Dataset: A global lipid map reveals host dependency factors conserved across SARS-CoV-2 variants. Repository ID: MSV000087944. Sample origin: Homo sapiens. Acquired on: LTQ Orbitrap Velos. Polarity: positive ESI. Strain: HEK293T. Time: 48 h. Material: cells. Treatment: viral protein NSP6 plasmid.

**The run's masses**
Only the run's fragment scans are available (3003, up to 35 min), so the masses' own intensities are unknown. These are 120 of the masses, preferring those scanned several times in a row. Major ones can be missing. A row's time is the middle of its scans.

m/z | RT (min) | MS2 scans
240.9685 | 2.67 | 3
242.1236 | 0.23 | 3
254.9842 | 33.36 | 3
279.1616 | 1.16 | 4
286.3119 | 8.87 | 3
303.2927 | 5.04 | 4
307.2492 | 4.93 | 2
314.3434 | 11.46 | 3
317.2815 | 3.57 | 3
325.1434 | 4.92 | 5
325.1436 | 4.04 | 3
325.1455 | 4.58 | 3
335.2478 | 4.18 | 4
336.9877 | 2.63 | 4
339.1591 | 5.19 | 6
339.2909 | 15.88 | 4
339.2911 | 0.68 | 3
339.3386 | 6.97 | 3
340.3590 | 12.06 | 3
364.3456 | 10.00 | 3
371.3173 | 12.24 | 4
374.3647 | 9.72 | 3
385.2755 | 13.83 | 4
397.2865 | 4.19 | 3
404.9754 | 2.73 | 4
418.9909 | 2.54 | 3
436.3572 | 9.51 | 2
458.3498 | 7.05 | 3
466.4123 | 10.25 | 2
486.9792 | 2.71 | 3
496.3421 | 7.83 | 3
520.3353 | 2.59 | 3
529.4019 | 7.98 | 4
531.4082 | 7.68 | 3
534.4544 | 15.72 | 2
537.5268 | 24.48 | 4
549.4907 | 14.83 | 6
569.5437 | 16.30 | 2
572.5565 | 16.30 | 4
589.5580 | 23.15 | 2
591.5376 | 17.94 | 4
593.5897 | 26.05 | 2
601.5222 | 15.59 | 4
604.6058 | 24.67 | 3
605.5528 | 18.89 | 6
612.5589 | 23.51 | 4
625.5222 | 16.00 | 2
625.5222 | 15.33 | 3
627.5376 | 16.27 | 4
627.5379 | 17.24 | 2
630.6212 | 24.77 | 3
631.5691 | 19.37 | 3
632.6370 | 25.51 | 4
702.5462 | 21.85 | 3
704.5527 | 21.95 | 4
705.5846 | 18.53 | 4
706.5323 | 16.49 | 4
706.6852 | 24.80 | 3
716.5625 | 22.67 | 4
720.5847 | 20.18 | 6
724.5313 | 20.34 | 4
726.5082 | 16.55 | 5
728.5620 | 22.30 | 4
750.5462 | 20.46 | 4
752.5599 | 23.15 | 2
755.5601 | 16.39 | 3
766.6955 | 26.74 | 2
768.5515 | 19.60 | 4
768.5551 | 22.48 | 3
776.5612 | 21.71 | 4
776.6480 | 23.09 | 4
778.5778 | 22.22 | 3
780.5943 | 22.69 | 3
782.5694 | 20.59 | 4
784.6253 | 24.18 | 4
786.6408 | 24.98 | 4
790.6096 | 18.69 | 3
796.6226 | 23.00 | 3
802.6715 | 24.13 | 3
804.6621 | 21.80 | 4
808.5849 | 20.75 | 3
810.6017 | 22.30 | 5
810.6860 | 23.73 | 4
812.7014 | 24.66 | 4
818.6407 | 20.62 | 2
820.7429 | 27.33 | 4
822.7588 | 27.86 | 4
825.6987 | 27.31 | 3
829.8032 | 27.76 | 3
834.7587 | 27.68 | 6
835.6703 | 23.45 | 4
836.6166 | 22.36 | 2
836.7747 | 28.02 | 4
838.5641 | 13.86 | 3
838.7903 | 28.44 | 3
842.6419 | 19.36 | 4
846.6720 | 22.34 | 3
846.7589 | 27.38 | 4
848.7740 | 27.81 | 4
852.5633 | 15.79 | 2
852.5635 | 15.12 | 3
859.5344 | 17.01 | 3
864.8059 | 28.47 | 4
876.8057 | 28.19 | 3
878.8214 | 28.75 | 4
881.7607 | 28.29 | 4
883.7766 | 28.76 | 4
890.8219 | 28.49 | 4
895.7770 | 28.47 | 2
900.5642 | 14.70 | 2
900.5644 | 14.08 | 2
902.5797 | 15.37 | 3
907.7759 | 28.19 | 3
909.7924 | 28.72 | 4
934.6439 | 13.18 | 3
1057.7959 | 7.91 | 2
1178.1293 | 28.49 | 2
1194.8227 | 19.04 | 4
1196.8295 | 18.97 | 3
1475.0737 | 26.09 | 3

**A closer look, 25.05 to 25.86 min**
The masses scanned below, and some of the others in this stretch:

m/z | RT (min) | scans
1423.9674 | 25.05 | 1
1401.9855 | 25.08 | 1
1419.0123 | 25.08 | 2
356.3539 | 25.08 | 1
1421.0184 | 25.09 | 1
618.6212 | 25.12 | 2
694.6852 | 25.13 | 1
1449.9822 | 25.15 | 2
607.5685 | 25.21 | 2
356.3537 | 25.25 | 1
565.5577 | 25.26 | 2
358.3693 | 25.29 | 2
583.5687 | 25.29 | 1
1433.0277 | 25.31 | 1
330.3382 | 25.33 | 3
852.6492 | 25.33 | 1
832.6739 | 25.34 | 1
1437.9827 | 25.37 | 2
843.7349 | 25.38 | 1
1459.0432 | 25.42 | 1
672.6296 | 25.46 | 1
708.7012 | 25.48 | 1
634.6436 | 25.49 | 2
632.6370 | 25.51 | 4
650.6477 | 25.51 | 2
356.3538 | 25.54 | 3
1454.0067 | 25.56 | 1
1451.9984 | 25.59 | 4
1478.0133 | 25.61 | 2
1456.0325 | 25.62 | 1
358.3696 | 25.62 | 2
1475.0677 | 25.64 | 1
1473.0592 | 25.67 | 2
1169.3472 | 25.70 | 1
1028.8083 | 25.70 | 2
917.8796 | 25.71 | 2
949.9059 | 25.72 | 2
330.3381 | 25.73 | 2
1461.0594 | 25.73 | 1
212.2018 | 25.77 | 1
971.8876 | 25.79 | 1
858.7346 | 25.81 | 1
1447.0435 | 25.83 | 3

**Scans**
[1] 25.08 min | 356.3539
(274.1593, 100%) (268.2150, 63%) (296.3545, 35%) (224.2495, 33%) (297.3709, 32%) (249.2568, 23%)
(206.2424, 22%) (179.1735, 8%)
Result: Composition C22H46NO2+; not identified further. Much of the strong signal is not assigned to this ion.

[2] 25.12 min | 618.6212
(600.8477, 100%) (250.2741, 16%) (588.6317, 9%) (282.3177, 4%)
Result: Reads as inorganic or metal-containing ion. This scan alone may not settle the call.

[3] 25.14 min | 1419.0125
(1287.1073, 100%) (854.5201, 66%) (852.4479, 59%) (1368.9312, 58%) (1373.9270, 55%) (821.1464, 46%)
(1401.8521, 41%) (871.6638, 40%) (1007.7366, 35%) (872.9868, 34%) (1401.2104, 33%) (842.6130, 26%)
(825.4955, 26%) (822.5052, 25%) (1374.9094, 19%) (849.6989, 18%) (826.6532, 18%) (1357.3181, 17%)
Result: Best ion formula, uncertain: C77H146NO17P2+. Much of the strong signal is not assigned to this ion.

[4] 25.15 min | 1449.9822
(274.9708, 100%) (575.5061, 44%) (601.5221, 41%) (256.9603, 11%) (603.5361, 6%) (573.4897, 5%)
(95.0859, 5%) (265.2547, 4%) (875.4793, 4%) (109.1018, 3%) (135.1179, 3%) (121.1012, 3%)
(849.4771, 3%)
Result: Best ion formula, uncertain: C79H144NaO17P2+.

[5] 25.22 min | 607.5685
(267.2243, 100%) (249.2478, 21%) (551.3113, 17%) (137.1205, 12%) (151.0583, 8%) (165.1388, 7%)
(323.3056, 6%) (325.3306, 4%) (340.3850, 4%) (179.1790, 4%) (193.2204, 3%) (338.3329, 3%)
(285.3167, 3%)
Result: Composition C39H75O4+; not identified further. This scan alone may not settle the call. Much of the strong signal is not assigned to this ion.

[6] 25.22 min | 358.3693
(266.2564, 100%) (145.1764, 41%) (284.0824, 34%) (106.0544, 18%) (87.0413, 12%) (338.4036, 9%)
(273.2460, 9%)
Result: Best ion formula, uncertain: C22H48NO2+. Much of the strong signal is not assigned to this ion.

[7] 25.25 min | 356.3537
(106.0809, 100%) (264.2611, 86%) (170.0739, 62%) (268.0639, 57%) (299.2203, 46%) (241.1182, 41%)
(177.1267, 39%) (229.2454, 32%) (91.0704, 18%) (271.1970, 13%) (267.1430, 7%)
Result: Best ion formula, uncertain: C22H46NO2+. Much of the strong signal is not assigned to this ion.

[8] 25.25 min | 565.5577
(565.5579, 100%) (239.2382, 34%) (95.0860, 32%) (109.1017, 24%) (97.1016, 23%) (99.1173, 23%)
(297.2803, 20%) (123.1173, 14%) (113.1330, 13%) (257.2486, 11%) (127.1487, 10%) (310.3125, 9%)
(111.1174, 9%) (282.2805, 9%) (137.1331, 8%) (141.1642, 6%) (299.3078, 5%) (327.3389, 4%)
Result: Small ions: 123.1173 C9H15+, 109.1017 C8H13+, 99.1173 C7H15+, 97.1016 C7H13+, 95.0860 C7H11+. Formula candidates: C37H73O3+, score 0.85. If right, neutral C37H72O3, [M+H]+.

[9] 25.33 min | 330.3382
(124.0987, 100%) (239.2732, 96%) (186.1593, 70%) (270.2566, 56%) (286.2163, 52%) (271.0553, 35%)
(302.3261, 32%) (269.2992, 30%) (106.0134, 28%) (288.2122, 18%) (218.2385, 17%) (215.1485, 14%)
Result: Best ion formula, uncertain: C20H44NO2+. Much of the strong signal is not assigned to this ion.

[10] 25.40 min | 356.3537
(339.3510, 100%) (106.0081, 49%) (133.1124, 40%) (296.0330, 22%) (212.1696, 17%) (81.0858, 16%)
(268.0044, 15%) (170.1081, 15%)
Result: Composition C22H46NO2+; not identified further. Much of the strong signal is not assigned to this ion.

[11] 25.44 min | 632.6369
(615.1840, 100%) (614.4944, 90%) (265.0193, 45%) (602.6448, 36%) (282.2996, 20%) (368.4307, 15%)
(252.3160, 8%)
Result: Composition C42H82NO2+; not identified further. This scan alone may not settle the call. Much of the strong signal is not assigned to this ion.

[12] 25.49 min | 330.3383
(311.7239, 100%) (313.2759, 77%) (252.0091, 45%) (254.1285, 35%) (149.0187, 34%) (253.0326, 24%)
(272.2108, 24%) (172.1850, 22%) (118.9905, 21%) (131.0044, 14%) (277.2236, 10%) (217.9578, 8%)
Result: Best ion formula, uncertain: C20H44NO2+. Much of the strong signal is not assigned to this ion.

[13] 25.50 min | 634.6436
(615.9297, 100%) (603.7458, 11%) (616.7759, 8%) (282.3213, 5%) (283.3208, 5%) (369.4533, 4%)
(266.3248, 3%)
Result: Best ion formula, uncertain: C42H82NO2+. The selected precursor is its M+2 isotope peak.

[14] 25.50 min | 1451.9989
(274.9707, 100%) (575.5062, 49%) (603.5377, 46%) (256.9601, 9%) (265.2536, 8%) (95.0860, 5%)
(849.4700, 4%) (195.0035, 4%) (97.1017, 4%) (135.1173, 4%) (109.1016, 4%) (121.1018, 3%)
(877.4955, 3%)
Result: Ion C79H146NaO17P2+, likely [M+Na]+ of C79H146O17P2; structure open. Likely class: Glycerophospholipids.

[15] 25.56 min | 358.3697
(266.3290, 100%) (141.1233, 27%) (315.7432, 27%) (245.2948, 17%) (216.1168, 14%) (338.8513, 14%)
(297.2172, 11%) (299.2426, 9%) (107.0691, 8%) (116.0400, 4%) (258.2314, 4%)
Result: Best ion formula, uncertain: C22H48NO2+. Much of the strong signal is not assigned to this ion.

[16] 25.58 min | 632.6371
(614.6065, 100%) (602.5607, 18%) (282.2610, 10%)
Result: Best ion formula, uncertain: C42H82NO2+. This scan alone may not settle the call. Much of the strong signal is not assigned to this ion.

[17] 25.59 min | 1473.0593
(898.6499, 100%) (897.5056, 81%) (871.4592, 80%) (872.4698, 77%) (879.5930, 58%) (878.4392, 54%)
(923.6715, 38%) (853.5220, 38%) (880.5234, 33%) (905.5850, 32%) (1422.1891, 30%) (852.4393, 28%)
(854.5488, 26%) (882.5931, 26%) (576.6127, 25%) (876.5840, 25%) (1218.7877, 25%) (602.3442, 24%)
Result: Best ion formula, uncertain: C81H152NO17P2+. Much of the strong signal is not assigned to this ion.

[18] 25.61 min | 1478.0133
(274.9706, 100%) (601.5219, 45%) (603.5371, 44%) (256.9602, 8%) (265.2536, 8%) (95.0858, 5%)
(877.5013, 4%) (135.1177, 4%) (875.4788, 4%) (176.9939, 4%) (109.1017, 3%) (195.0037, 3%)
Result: A weak lead: CL 72:5, C81H148O17P2, [M+Na]+.

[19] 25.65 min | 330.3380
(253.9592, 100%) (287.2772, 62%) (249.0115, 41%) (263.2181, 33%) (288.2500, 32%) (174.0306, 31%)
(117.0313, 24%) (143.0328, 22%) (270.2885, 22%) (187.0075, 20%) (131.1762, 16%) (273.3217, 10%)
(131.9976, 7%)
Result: Best ion formula, uncertain: C20H44NO2+. Much of the strong signal is not assigned to this ion.

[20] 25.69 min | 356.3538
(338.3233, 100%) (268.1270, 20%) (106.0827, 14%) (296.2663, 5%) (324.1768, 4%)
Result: Best ion formula, uncertain: C22H46NO2+. Much of the strong signal is not assigned to this ion.

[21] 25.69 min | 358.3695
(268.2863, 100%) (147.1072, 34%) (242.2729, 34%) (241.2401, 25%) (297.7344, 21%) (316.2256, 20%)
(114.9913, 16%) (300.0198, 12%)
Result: Best ion formula, uncertain: C22H48NO2+. Much of the strong signal is not assigned to this ion.

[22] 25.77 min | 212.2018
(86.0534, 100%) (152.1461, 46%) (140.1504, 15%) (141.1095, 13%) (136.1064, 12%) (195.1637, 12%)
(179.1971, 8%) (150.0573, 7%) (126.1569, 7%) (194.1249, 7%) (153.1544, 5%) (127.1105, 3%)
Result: Best ion formula, uncertain: C13H26NO+. Much of the strong signal is not assigned to this ion.

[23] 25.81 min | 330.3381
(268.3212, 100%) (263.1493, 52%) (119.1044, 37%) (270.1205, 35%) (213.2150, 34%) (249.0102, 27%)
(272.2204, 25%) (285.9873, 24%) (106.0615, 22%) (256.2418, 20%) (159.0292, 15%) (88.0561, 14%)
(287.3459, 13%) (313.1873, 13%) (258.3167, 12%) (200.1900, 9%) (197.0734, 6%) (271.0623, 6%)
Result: Best ion formula, uncertain: C20H44NO2+. Much of the strong signal is not assigned to this ion.

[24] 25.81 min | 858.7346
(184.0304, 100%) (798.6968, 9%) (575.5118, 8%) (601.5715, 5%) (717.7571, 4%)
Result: Best ion formula, uncertain: C50H101NO7P+. This scan alone may not settle the call.

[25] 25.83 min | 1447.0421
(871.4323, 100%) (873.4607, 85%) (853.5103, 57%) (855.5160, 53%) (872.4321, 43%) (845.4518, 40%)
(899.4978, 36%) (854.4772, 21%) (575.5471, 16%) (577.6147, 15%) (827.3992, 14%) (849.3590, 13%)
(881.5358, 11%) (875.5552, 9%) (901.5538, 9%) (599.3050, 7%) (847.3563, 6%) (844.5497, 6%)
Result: Best ion formula, uncertain: C79H150NO17P2+. This scan alone may not settle the call. Much of the strong signal is not assigned to this ion.

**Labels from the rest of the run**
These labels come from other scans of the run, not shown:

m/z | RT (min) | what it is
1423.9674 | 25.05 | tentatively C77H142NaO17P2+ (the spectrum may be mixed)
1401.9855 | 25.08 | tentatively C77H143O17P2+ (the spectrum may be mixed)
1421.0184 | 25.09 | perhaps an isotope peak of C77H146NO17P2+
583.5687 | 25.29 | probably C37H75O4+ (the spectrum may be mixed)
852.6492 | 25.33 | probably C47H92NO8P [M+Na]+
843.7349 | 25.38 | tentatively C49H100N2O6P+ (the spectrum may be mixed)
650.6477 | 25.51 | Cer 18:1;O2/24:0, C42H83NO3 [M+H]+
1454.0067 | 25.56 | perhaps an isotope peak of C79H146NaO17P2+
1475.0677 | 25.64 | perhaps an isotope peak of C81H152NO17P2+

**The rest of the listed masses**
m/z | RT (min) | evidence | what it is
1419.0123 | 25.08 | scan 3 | tentatively C77H146NO17P2+ (the spectrum may be mixed)
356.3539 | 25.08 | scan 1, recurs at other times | probably C22H46NO2+ (the spectrum may be mixed) (perhaps background, or a peak's tail)
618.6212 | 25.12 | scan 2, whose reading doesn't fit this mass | unassigned
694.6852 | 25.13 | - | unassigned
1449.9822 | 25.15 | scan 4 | tentatively C79H144NaO17P2+
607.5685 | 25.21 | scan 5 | probably C39H75O4+ (the spectrum may be mixed)
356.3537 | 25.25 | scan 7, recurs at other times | tentatively C22H46NO2+ (the spectrum may be mixed) (perhaps background, or a peak's tail)
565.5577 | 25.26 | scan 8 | unassigned
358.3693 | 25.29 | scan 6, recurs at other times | tentatively C22H48NO2+ (the spectrum may be mixed) (perhaps background, or a peak's tail)
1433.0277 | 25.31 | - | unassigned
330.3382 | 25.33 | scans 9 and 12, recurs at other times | tentatively C20H44NO2+ (the spectrum may be mixed) (perhaps background, or a peak's tail)
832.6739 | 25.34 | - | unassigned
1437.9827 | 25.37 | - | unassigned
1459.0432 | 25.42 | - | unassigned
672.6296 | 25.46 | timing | probably [M+Na]+ of the molecule that gives 650.6477 (Cer 18:1;O2/24:0)
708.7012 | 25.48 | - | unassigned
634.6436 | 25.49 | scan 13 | perhaps an isotope peak of C42H82NO2+
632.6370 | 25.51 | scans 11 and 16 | probably C42H82NO2+ (the spectrum may be mixed)
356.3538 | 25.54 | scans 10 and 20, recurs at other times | probably C22H46NO2+ (the spectrum may be mixed) (perhaps background, or a peak's tail)
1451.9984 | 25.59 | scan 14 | probably C79H146O17P2 [M+Na]+
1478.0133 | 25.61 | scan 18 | tentatively CL 72:5, C81H148O17P2 [M+Na]+
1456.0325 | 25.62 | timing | probably [M+H]+ of the molecule that gives 1478.0133 (tentatively CL 72:5)
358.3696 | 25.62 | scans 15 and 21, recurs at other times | tentatively C22H48NO2+ (the spectrum may be mixed) (perhaps background, or a peak's tail)
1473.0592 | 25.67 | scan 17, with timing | probably [M+NH4]+ of the molecule that gives 1478.0133 (tentatively CL 72:5)
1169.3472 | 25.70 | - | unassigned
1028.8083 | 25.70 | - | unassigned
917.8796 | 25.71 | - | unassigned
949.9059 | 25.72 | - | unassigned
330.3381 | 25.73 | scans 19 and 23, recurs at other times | tentatively C20H44NO2+ (the spectrum may be mixed) (perhaps background, or a peak's tail)
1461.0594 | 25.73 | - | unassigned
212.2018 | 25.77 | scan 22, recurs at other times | tentatively C13H26NO+ (the spectrum may be mixed) (perhaps background, or a peak's tail)
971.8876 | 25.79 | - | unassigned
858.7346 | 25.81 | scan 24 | tentatively C50H101NO7P+
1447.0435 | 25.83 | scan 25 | tentatively C79H150NO17P2+ (the spectrum may be mixed)

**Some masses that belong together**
- At 25.51 min, 2 masses probably come from one molecule, Cer 18:1;O2/24:0 (C42H83NO3): 650.6477 [M+H]+ and 672.6296 [M+Na]+.
- At 25.61 min, 3 masses probably come from one molecule, tentatively CL 72:5 (C81H148O17P2): 1478.0133 [M+Na]+, 1456.0325 [M+H]+ and 1473.0592 [M+NH4]+.